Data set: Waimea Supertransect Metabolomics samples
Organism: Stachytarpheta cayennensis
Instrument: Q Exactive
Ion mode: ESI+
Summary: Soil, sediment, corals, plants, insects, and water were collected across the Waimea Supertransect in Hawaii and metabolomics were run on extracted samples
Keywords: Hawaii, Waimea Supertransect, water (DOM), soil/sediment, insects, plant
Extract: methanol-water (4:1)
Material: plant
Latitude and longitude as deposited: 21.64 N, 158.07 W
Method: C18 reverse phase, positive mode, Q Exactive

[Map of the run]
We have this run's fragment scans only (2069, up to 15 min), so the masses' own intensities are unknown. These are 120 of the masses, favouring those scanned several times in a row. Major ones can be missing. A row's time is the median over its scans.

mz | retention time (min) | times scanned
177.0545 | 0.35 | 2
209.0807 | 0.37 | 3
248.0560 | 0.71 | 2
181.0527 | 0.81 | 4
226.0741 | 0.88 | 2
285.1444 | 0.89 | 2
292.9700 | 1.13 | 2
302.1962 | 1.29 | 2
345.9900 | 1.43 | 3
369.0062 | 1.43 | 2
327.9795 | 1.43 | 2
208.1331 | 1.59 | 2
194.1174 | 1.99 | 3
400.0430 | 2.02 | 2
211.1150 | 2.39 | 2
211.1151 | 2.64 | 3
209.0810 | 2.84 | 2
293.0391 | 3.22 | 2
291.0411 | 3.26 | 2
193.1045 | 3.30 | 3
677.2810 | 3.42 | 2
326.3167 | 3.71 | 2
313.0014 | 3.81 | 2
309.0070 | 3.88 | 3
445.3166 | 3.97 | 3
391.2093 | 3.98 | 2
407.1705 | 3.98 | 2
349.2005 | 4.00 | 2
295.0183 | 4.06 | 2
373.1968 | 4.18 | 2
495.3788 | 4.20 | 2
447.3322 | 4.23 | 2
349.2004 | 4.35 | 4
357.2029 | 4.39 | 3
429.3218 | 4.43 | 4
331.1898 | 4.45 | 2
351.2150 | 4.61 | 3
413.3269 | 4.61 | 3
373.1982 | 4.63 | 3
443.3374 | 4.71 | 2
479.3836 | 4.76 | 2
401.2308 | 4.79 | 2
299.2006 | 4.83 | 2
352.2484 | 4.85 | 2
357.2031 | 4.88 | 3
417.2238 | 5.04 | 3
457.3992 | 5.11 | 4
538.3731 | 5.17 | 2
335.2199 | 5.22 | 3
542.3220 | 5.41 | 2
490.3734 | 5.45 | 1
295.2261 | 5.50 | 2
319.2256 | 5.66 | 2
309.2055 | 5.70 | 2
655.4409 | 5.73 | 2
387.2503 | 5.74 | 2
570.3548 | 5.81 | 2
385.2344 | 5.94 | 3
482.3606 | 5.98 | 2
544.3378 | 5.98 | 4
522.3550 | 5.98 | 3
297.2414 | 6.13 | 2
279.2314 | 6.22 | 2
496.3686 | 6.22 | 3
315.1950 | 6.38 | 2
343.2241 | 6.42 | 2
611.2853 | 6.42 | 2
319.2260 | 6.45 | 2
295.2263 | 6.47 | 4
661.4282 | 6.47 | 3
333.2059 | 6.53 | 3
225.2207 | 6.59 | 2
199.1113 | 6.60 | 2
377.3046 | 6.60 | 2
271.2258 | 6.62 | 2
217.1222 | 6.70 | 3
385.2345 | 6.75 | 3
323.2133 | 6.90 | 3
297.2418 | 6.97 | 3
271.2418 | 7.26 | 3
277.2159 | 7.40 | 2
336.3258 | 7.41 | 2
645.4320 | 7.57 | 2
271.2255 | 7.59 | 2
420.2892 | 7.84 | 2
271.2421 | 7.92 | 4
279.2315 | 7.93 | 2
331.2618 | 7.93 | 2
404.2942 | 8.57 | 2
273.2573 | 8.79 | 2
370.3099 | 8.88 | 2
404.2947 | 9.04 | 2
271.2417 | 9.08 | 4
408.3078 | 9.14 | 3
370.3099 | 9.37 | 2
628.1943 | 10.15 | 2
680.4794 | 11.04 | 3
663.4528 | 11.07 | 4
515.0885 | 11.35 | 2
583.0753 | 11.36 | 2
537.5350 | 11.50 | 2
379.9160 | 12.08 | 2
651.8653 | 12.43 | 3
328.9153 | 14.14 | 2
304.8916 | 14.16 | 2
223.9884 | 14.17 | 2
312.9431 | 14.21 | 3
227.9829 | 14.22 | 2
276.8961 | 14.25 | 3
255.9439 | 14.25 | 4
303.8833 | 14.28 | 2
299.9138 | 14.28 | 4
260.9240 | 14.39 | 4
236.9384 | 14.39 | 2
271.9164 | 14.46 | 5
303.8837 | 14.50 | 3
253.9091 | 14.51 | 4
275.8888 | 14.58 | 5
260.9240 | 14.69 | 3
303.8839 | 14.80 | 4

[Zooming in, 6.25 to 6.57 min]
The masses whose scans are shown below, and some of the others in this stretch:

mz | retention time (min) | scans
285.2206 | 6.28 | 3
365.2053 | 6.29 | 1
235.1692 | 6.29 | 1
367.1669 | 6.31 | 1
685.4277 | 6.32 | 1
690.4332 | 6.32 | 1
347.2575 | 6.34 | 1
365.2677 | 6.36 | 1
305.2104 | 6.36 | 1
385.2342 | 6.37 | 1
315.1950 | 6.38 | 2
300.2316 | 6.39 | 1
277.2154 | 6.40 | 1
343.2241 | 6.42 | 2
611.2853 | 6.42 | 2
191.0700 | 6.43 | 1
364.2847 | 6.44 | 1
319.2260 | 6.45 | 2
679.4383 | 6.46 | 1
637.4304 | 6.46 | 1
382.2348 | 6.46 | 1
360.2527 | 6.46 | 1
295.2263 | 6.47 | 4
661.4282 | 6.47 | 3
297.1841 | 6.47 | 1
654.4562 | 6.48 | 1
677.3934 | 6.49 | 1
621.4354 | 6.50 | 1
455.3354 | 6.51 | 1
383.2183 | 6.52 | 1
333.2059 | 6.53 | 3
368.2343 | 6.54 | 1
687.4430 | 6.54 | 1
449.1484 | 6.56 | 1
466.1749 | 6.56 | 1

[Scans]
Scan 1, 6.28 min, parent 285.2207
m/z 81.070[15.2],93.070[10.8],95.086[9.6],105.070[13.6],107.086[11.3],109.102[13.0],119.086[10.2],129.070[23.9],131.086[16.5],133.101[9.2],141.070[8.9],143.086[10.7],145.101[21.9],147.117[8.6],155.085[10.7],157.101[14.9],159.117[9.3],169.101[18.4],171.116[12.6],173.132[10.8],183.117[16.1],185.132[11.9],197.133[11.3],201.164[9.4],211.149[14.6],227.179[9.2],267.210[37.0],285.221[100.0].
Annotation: The ion is C20H29O+.
Peaks: 285.221: precursor; 267.210: C20H27+ loss of H2O; 227.179: C17H23+ loss of C3H6O; 211.149: C16H19+ loss of C4H10O; 201.164: C15H21+ loss of C5H8O; 197.133: C15H17+ loss of C5H12O; 185.132: C14H17+; 183.117: C14H15+; 173.132: C13H17+; 171.116: C13H15+; 169.101: C13H13+; 159.117: C12H15+; 157.101: C12H13+; 155.085: C12H11+; 147.117: C11H15+; 145.101: C11H13+; 143.086: C11H11+; 141.070: C11H9+; 133.101: C10H13+; 131.086: C10H11+; 129.070: C10H9+; 119.086: C9H11+; 109.102: C8H13+; 107.086: C8H11+; 105.070: C8H9+; 95.086: C7H11+; 93.070: C7H9+; 81.070: C6H9+

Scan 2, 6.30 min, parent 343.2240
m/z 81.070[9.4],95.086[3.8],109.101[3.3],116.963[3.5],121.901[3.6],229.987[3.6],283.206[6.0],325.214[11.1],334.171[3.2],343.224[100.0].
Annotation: Tentatively the lipid FA 20:4;O (C20H32O3, [M+Na]+).
Peaks: 343.224: precursor; 325.214: C20H30NaO2+ loss of H2O; 283.206: C20H27O+; 109.101: C8H13+; 95.086: C7H11+; 81.070: C6H9+

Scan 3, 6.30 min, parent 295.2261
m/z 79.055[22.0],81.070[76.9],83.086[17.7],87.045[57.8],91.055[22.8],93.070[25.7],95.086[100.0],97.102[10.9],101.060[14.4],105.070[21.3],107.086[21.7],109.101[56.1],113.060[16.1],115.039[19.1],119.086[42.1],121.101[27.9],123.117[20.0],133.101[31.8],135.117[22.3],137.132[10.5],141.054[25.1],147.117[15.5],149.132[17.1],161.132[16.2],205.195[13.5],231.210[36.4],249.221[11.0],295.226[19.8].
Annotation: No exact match. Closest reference: FA 18:2 ([M+H-H2O]+ 263.2369), shifted by +31.9898 (+O2). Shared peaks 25, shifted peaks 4. Ion formula C18H31O3+. The formula is firmer than the structure.
Peaks: 295.226: precursor; 161.132: C12H17+; 149.132: C11H17+; 147.117: C11H15+; 141.054: C7H9O3+; 137.132: C10H17+; 135.117: C10H15+; 133.101: C10H13+; 123.117: C9H15+; 121.101: C9H13+; 119.086: C9H11+; 115.039: C5H7O3+; 113.060: C6H9O2+; 109.101: C8H13+; 107.086: C8H11+; 105.070: C8H9+; 101.060: C5H9O2+; 97.102: C7H13+; 95.086: C7H11+; 93.070: C7H9+; 91.055: C7H7+; 87.045: C4H7O2+; 83.086: C6H11+; 81.070: C6H9+; 79.055: C6H7+

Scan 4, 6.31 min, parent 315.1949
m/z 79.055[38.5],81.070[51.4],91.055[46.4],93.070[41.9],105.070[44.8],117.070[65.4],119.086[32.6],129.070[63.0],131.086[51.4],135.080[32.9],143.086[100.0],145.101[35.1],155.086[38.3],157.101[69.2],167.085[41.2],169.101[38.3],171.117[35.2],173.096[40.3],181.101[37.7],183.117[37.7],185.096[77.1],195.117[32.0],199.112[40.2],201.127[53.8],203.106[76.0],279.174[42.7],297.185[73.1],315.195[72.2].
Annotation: Level 3: related to the [M+H]+ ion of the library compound, CCCCC=CC=CC1=C(C=CCCCCC(=O)O)CCC1=O, with -H2 (-2.0157 Da). 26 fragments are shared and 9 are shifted. Ion C20H27O3+, neutral C20H26O3. The formula is firmer than the structure.
Peaks: 315.195: precursor; 297.185: C20H25O2+ loss of H2O; 279.174: C20H23O+ loss of 2 H2O; 203.106: C13H15O2+; 201.127: C14H17O+; 199.112: C14H15O+; 185.096: C13H13O+; 183.117: C14H15+; 181.101: C14H13+; 173.096: C12H13O+; 171.117: C13H15+; 169.101: C13H13+; 167.085: C13H11+; 157.101: C12H13+; 155.086: C12H11+; 145.101: C11H13+; 143.086: C11H11+; 135.080: C9H11O+; 131.086: C10H11+; 129.070: C10H9+; 119.086: C9H11+; 117.070: C9H9+; 105.070: C8H9+; 93.070: C7H9+; 91.055: C7H7+; 81.070: C6H9+; 79.055: C6H7+

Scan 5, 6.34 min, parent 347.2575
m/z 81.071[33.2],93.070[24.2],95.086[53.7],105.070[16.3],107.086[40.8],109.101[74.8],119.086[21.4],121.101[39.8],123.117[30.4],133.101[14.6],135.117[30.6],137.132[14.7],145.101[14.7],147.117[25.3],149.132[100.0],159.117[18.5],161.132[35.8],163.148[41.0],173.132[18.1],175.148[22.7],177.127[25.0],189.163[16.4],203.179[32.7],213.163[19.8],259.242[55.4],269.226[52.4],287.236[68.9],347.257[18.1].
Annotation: The ion is C22H35O3+. Class: Prenol lipids.
Peaks: 347.257: precursor; 287.236: C20H31O+ loss of C2H4O2; 269.226: C20H29+ loss of C2H6O3; 259.242: C19H31+ loss of C3H4O3; 213.163: C16H21+; 203.179: C15H23+; 189.163: C14H21+; 177.127: C12H17O+; 175.148: C13H19+; 173.132: C13H17+; 163.148: C12H19+; 161.132: C12H17+; 159.117: C12H15+; 149.132: C11H17+; 147.117: C11H15+; 145.101: C11H13+; 137.132: C10H17+; 135.117: C10H15+; 133.101: C10H13+; 123.117: C9H15+; 121.101: C9H13+; 119.086: C9H11+; 109.101: C8H13+; 107.086: C8H11+; 105.070: C8H9+; 95.086: C7H11+; 93.070: C7H9+; 81.071: C6H9+

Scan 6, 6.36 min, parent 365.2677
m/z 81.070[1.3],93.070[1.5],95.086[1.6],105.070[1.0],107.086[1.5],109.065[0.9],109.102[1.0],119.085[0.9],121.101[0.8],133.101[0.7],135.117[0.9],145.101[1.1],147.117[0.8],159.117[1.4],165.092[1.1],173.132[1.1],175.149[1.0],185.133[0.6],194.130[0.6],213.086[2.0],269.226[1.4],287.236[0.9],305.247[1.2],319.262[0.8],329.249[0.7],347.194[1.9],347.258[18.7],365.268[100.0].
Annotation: The ion is C22H37O4+.
Peaks: 365.268: precursor; 347.258: C22H35O3+ loss of H2O; 305.247: C20H33O2+ loss of C2H4O2; 175.149: C13H19+; 173.132: C13H17+; 165.092: C10H13O2+; 159.117: C12H15+; 147.117: C11H15+; 145.101: C11H13+; 135.117: C10H15+; 121.101: C9H13+; 119.085: C9H11+; 109.102: C8H13+; 109.065: C7H9O+; 107.086: C8H11+; 105.070: C8H9+; 95.086: C7H11+; 93.070: C7H9+; 81.070: C6H9+

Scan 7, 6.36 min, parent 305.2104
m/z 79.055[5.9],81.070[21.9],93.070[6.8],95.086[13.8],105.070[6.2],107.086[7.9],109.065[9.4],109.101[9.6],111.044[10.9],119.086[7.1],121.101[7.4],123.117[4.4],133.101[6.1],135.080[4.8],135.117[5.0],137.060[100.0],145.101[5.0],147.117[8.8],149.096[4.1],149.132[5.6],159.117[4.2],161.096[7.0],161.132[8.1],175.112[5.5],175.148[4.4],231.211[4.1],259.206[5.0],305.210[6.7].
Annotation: The ion is C19H29O3+.
Peaks: 305.210: precursor; 259.206: C18H27O+ loss of CH2O2; 231.211: C17H27+ loss of C2H2O3; 175.148: C13H19+; 175.112: C12H15O+; 161.132: C12H17+; 161.096: C11H13O+; 159.117: C12H15+; 149.132: C11H17+; 149.096: C10H13O+; 147.117: C11H15+; 145.101: C11H13+; 137.060: C8H9O2+; 135.117: C10H15+; 135.080: C9H11O+; 133.101: C10H13+; 123.117: C9H15+; 121.101: C9H13+; 119.086: C9H11+; 111.044: C6H7O2+; 109.101: C8H13+; 109.065: C7H9O+; 107.086: C8H11+; 105.070: C8H9+; 95.086: C7H11+; 93.070: C7H9+; 81.070: C6H9+; 79.055: C6H7+

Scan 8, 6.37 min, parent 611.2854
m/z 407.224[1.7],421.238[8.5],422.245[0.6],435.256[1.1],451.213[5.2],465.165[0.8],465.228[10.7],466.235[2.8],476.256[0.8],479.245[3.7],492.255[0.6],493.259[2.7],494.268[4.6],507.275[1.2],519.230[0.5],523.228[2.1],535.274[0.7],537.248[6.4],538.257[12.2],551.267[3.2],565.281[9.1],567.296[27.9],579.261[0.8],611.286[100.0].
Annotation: Likely formula C35H38N4O6 ([M+H]+, ion C35H39N4O6+). Class: Tetrapyrroles and derivatives.
Peaks: 611.286: precursor; 567.296: C34H39N4O4+ loss of CO2; 565.281: C34H37N4O4+ loss of CH2O2; 551.267: C33H35N4O4+ loss of C2H4O2; 538.257: C32H34N4O4+•; 537.248: C32H33N4O4+ loss of C3H6O2; 479.245: C30H31N4O2+; 466.235: C26H32N3O5+; 407.224: C27H27N4+
Structure candidates for C35H38N4O6 [M+H]+, most likely first: 0.06 CCC1=C(C)C2=NC1=CC1=NC(=C(CC(=O)OC)C3=NC(=CC4=NC(=C2)C(CC)=C4C)C(C)C3CCC(=O)O)C(C(=O)O)=C1C (in silico); 0.06 CCC1c2cc3[nH]c4c(c3C)C(=O)C(C(=O)O)c4c3nc(cc4[nH]c(cc(n2)C1C)c(C(C)=O)c4C)C(C)C3CCC(=O)OC; 0.88 something else

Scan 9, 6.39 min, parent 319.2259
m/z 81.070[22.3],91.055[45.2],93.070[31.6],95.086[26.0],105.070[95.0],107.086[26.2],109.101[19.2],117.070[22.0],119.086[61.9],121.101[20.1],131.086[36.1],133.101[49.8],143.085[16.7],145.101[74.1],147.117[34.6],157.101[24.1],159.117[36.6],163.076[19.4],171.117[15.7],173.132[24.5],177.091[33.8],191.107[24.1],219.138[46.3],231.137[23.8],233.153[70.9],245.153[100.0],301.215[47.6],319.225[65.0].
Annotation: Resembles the [M+H-H2O]+ spectrum of Androsterone (CC12CCC3C(CCC4CC(O)CCC43C)C1CCC2=O, m/z 273.2213); the precursor differs by +CH2O2. 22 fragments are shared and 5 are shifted. Ion formula C20H31O3+. The link is tentative.
Peaks: 319.225: precursor; 301.215: C20H29O2+ loss of H2O; 245.153: C16H21O2+ loss of C4H10O; 233.153: C15H21O2+ loss of C5H10O; 219.138: C14H19O2+; 191.107: C12H15O2+; 177.091: C11H13O2+; 173.132: C13H17+; 171.117: C13H15+; 163.076: C10H11O2+; 159.117: C12H15+; 157.101: C12H13+; 147.117: C11H15+; 145.101: C11H13+; 143.085: C11H11+; 133.101: C10H13+; 131.086: C10H11+; 121.101: C9H13+; 119.086: C9H11+; 117.070: C9H9+; 109.101: C8H13+; 107.086: C8H11+; 105.070: C8H9+; 95.086: C7H11+; 93.070: C7H9+; 91.055: C7H7+; 81.070: C6H9+

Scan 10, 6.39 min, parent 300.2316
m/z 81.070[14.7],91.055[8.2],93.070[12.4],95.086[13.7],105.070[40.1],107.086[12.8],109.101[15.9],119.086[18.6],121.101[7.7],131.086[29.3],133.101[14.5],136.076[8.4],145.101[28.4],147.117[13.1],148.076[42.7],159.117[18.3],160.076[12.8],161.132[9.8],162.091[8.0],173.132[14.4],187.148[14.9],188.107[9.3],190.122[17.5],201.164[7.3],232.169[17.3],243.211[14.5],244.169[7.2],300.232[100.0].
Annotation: Ion formula probably C20H30NO+.
Peaks: 300.232: precursor; 244.169: C16H22NO+ loss of C4H8; 243.211: C18H27+ loss of C2H3NO; 232.169: C15H22NO+ loss of C5H8; 201.164: C15H21+ loss of C5H9NO; 190.122: C12H16NO+; 188.107: C12H14NO+; 187.148: C14H19+; 173.132: C13H17+; 162.091: C10H12NO+; 161.132: C12H17+; 160.076: C10H10NO+; 159.117: C12H15+; 148.076: C9H10NO+; 147.117: C11H15+; 145.101: C11H13+; 136.076: C8H10NO+; 133.101: C10H13+; 131.086: C10H11+; 121.101: C9H13+; 119.086: C9H11+; 109.101: C8H13+; 107.086: C8H11+; 105.070: C8H9+; 95.086: C7H11+; 93.070: C7H9+; 91.055: C7H7+; 81.070: C6H9+

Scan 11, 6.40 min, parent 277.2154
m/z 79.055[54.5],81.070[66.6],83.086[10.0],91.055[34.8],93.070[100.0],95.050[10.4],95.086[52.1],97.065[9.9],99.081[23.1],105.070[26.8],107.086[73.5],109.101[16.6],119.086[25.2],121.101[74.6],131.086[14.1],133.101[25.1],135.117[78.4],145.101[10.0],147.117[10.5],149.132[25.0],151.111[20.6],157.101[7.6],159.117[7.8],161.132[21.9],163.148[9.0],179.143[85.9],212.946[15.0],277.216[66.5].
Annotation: The ion is C18H29O2+.
Peaks: 277.216: precursor; 179.143: C12H19O+ loss of C6H10O; 163.148: C12H19+; 161.132: C12H17+; 159.117: C12H15+; 151.111: C10H15O+; 149.132: C11H17+; 147.117: C11H15+; 145.101: C11H13+; 135.117: C10H15+; 133.101: C10H13+; 131.086: C10H11+; 121.101: C9H13+; 119.086: C9H11+; 109.101: C8H13+; 107.086: C8H11+; 105.070: C8H9+; 99.081: C6H11O+; 97.065: C6H9O+; 95.086: C7H11+; 95.050: C6H7O+; 93.070: C7H9+; 91.055: C7H7+; 83.086: C6H11+; 81.070: C6H9+; 79.055: C6H7+

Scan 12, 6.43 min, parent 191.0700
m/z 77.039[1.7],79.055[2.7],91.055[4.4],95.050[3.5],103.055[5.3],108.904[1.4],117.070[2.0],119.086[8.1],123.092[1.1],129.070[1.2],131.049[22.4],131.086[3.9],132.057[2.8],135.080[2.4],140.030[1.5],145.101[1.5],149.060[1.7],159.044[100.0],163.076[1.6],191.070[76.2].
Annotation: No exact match. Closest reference: Sinapyl alcohol, COc1cc(C=CCO)cc(OC)c1O ([M+H-H2O]+ 193.0859), shifted by -2.0157 (-H2). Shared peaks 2, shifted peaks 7. Ion formula C11H11O3+. The formula is firmer than the structure.
Peaks: 191.070: precursor; 163.076: C10H11O2+ loss of CO; 159.044: C10H7O2+ loss of CH4O; 149.060: C9H9O2+ loss of C2H2O; 135.080: C9H11O+ loss of C2O2; 131.049: C9H7O+ loss of C2H4O2; 129.070: C10H9+ loss of CH2O3; 119.086: C9H11+ loss of C2O3; 117.070: C9H9+ loss of C2H2O3; 103.055: C8H7+ loss of C3H4O3; 95.050: C6H7O+ loss of C5H4O2; 91.055: C7H7+; 79.055: C6H7+; 77.039: C6H5+

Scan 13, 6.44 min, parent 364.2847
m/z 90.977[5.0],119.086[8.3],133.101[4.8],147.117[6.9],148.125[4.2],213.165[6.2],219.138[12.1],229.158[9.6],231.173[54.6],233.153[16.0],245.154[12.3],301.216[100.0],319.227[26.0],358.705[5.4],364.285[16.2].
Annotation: Ion formula probably C22H38NO3+.
Peaks: 364.285: precursor; 319.227: C20H31O3+ loss of C2H7N; 301.216: C20H29O2+; 219.138: C14H19O2+; 147.117: C11H15+; 133.101: C10H13+; 119.086: C9H11+

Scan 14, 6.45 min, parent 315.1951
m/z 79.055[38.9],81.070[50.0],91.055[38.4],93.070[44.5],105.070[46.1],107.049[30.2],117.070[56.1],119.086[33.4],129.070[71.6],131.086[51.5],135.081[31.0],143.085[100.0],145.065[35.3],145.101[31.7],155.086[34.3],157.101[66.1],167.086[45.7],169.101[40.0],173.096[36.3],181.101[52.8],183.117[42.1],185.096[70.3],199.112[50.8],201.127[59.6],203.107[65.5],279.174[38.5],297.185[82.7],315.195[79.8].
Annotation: Level 3: related to the [M+H]+ ion of a known compound, CCCCC=CC=CC1=C(C=CCCCCC(=O)O)CCC1=O, with -H2 (-2.0157 Da). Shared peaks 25, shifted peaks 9. Ion C20H27O3+, neutral C20H26O3. Treat the relationship as a lead only.
Peaks: 315.195: precursor; 297.185: C20H25O2+ loss of H2O; 279.174: C20H23O+ loss of 2 H2O; 203.107: C13H15O2+; 201.127: C14H17O+; 199.112: C14H15O+; 185.096: C13H13O+; 183.117: C14H15+; 181.101: C14H13+; 173.096: C12H13O+; 169.101: C13H13+; 167.086: C13H11+; 157.101: C12H13+; 155.086: C12H11+; 145.101: C11H13+; 145.065: C10H9O+; 143.085: C11H11+; 135.081: C9H11O+; 131.086: C10H11+; 129.070: C10H9+; 119.086: C9H11+; 117.070: C9H9+; 107.049: C7H7O+; 105.070: C8H9+; 93.070: C7H9+; 91.055: C7H7+; 81.070: C6H9+; 79.055: C6H7+

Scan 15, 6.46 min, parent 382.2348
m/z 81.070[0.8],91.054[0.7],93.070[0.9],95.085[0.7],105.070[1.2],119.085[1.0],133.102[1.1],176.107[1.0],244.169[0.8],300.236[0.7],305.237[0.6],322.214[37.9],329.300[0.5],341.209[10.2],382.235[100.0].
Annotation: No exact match. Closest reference: 6-acetyloxy-7-ethenyl-1,4a,7-trimethyl-3,4,4b,5,6,8,10,10a-octahydro-2H-phenanthrene-1-carboxylic acid, C=CC1(C)CC2=CCC3C(C)(C(=O)O)CCCC3(C)C2CC1OC(C)=O ([M+Na]+ 383.2193), shifted by -0.9840 (+HN -O). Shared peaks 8, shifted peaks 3. That gives C22H33NO3 ([M+Na]+). Treat the relationship as a lead only.
Peaks: 382.235: precursor; 341.209: C20H30NaO3+ loss of C2H3N; 322.214: C20H29NNaO+ loss of C2H4O2; 244.169: C16H22NO+; 133.102: C10H13+; 119.085: C9H11+; 105.070: C8H9+; 95.085: C7H11+; 93.070: C7H9+; 91.054: C7H7+; 81.070: C6H9+

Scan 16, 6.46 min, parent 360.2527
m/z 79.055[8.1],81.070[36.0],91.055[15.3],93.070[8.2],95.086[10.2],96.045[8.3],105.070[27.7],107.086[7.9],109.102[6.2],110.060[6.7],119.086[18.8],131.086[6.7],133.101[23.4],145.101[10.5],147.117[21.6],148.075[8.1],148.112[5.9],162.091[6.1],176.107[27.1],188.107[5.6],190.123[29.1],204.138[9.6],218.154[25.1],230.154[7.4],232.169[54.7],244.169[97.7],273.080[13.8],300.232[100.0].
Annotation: Elutes with scan 15, and together they fit one molecule, C22H33NO3, as [M+Na]+ there and [M+H]+ here. That would make the ion C22H34NO3+.
Peaks: 300.232: C20H30NO+ loss of C2H4O2; 244.169: C16H22NO+; 232.169: C15H22NO+; 230.154: C15H20NO+; 218.154: C14H20NO+; 204.138: C13H18NO+; 190.123: C12H16NO+; 188.107: C12H14NO+; 176.107: C11H14NO+; 162.091: C10H12NO+; 148.112: C10H14N+; 148.075: C9H10NO+; 147.117: C11H15+; 145.101: C11H13+; 133.101: C10H13+; 131.086: C10H11+; 119.086: C9H11+; 110.060: C6H8NO+; 109.102: C8H13+; 107.086: C8H11+; 105.070: C8H9+; 96.045: C5H6NO+; 95.086: C7H11+; 93.070: C7H9+; 91.055: C7H7+; 81.070: C6H9+; 79.055: C6H7+
Structure candidates for C22H33NO3 [M+H]+, most likely first: 0.36 CC(=O)OC1CC(C)C2CC2C2=C(C(=O)NC2)C1C(C)CCC=C(C)C; 0.29 CC(=O)OC1CC(C)C2CC2C2=C(CNC2=O)C1C(C)CCC=C(C)C; 0.03 C=C1CCC2CCC3=C(C(CC(C)CC(OC(C)=O)C1)NC3=O)C2(C)C (in silico); 0.32 something else

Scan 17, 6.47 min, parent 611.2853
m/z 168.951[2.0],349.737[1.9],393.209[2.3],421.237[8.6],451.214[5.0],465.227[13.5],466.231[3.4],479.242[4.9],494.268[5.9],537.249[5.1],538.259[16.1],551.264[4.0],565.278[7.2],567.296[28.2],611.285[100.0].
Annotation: Likely formula C35H38N4O6 ([M+H]+, ion C35H39N4O6+).
Peaks: 611.285: precursor; 567.296: C34H39N4O4+ loss of CO2; 538.259: C34H36NO5+ loss of CH3N3O; 537.249: C32H33N4O4+ loss of C3H6O2; 479.242: C29H35O6+; 465.227: C28H33O6+; 421.237: C27H33O4+
Structure candidates for C35H38N4O6 [M+H]+, most likely first: 0.06 CCC1=C(C)C2=NC1=CC1=NC(=C(CC(=O)OC)C3=NC(=CC4=NC(=C2)C(CC)=C4C)C(C)C3CCC(=O)O)C(C(=O)O)=C1C (in silico); 0.06 CCC1c2cc3[nH]c4c(c3C)C(=O)C(C(=O)O)c4c3nc(cc4[nH]c(cc(n2)C1C)c(C(C)=O)c4C)C(C)C3CCC(=O)OC; 0.88 something else

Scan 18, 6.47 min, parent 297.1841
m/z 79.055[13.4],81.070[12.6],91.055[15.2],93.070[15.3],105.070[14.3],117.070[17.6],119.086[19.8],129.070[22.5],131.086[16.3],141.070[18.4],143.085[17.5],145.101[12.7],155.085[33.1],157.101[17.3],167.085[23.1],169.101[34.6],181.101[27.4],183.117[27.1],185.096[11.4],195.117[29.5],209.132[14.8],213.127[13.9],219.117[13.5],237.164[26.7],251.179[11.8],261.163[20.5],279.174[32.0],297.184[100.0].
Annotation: The ion is C20H25O2+.
Peaks: 297.184: precursor; 279.174: C20H23O+ loss of H2O; 261.163: C20H21+ loss of 2 H2O; 251.179: C19H23+ loss of CH2O2; 237.164: C18H21+ loss of C2H4O2; 219.117: C17H15+; 213.127: C15H17O+ loss of C5H8O; 209.132: C16H17+ loss of C4H8O2; 195.117: C15H15+; 185.096: C13H13O+; 183.117: C14H15+; 181.101: C14H13+; 169.101: C13H13+; 167.085: C13H11+; 157.101: C12H13+; 155.085: C12H11+; 145.101: C11H13+; 143.085: C11H11+; 141.070: C11H9+; 131.086: C10H11+; 129.070: C10H9+; 119.086: C9H11+; 117.070: C9H9+; 105.070: C8H9+; 93.070: C7H9+; 91.055: C7H7+; 81.070: C6H9+; 79.055: C6H7+

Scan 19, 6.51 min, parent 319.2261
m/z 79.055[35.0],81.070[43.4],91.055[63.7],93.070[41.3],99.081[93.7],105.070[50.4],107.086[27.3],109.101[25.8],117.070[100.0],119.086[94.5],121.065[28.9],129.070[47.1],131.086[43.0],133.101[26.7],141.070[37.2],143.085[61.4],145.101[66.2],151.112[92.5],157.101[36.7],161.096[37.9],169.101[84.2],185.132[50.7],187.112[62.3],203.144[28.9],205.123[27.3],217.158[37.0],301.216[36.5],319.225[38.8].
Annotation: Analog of 4-Androsten-11beta-ol-3,17-dione (CC12CC(O)C3C(CCC4=CC(=O)CCC43C)C1CCC2=O); mass difference +16.0313, +CH4. 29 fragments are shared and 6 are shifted. Likely C20H30O3, observed as [M+H]+. The scaffold is a hypothesis.
Peaks: 319.225: precursor; 185.132: C14H17+; 169.101: C13H13+; 161.096: C11H13O+; 157.101: C12H13+; 151.112: C10H15O+; 145.101: C11H13+; 143.085: C11H11+; 141.070: C11H9+; 133.101: C10H13+; 131.086: C10H11+; 129.070: C10H9+; 121.065: C8H9O+; 119.086: C9H11+; 117.070: C9H9+; 109.101: C8H13+; 107.086: C8H11+; 105.070: C8H9+; 99.081: C6H11O+; 93.070: C7H9+; 91.055: C7H7+; 81.070: C6H9+; 79.055: C6H7+

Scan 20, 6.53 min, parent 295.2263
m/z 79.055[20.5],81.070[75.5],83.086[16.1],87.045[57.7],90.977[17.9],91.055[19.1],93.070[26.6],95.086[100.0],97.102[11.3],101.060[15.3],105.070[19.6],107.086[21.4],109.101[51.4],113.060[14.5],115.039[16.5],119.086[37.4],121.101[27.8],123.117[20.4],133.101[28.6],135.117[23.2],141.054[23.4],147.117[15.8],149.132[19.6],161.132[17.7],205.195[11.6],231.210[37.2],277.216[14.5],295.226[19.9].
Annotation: The ion is C18H31O3+.
Peaks: 295.226: precursor; 277.216: C18H29O2+ loss of H2O; 231.210: C17H27+ loss of CH2O2 + H2O; 205.195: C15H25+ loss of C3H6O3; 161.132: C12H17+; 149.132: C11H17+; 147.117: C11H15+; 141.054: C7H9O3+; 135.117: C10H15+; 133.101: C10H13+; 123.117: C9H15+; 121.101: C9H13+; 119.086: C9H11+; 115.039: C5H7O3+; 113.060: C6H9O2+; 109.101: C8H13+; 107.086: C8H11+; 105.070: C8H9+; 101.060: C5H9O2+; 97.102: C7H13+; 95.086: C7H11+; 93.070: C7H9+; 91.055: C7H7+; 87.045: C4H7O2+; 83.086: C6H11+; 81.070: C6H9+; 79.055: C6H7+

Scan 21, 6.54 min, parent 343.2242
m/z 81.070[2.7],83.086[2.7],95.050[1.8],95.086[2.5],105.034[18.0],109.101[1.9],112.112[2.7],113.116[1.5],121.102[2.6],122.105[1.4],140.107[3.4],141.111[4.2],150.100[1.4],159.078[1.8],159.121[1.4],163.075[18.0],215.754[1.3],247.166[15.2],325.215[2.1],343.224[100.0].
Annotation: The ion is C20H32NaO3+.
Peaks: 343.224: precursor; 325.215: C20H30NaO2+ loss of H2O; 247.166: C14H24NaO2+ loss of C6H8O; 163.075: C10H11O2+; 159.078: C9H12NaO+; 121.102: C9H13+; 109.101: C8H13+; 105.034: C7H5O+; 95.086: C7H11+; 95.050: C6H7O+; 83.086: C6H11+; 81.070: C6H9+

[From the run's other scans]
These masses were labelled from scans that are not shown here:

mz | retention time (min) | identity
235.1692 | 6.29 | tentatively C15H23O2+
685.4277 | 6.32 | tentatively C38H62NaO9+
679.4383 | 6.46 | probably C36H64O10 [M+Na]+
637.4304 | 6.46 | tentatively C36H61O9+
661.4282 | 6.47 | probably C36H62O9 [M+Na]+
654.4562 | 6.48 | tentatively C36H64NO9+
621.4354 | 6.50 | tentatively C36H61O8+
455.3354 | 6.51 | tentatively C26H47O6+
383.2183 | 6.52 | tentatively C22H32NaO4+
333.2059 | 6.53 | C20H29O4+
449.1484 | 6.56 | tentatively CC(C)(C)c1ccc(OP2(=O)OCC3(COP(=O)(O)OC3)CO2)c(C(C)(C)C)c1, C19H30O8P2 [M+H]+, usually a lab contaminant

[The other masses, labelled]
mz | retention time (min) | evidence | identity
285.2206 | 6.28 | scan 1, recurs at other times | C20H29O+ (perhaps background, or a peak's tail)
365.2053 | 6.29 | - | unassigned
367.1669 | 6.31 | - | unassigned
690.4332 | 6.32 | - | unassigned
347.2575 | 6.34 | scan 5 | C22H35O3+
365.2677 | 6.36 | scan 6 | C22H37O4+
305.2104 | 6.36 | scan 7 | C19H29O3+
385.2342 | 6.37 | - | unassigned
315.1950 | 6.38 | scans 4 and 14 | probably C20H26O3 [M+H]+
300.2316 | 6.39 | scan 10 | tentatively C20H30NO+
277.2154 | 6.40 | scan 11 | C18H29O2+
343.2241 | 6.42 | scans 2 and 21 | tentatively FA 20:4;O, C20H32O3 [M+Na]+
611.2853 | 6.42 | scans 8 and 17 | probably C35H38N4O6 [M+H]+
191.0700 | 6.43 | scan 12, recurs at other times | C11H11O3+ (perhaps background, or a peak's tail)
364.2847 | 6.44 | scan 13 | tentatively C22H38NO3+
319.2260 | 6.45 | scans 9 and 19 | probably C20H30O3 [M+H]+
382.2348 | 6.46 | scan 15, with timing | probably [M+Na]+ of the molecule that gives 360.2527 (C22H33NO3)
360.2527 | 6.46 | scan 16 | probably C22H33NO3 [M+H]+
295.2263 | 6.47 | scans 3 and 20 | C18H31O3+
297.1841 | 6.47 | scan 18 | C20H25O2+
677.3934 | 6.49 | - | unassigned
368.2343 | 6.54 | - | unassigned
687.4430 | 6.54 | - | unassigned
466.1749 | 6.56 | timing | probably [M+NH4]+ of the molecule that gives 449.1484 (C19H30O8P2), usually a lab contaminant

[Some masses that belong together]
- At 6.46 min, 2 masses probably come from one molecule, C22H33NO3: 360.2527 [M+H]+ and 382.2348 [M+Na]+.
- At 6.56 min, 2 masses probably come from one molecule, tentatively CC(C)(C)c1ccc(OP2(=O)OCC3(COP(=O)(O)OC3)CO2)c(C(C)(C)C)c1 (C19H30O8P2), usually a lab contaminant: 449.1484 [M+H]+ and 466.1749 [M+NH4]+.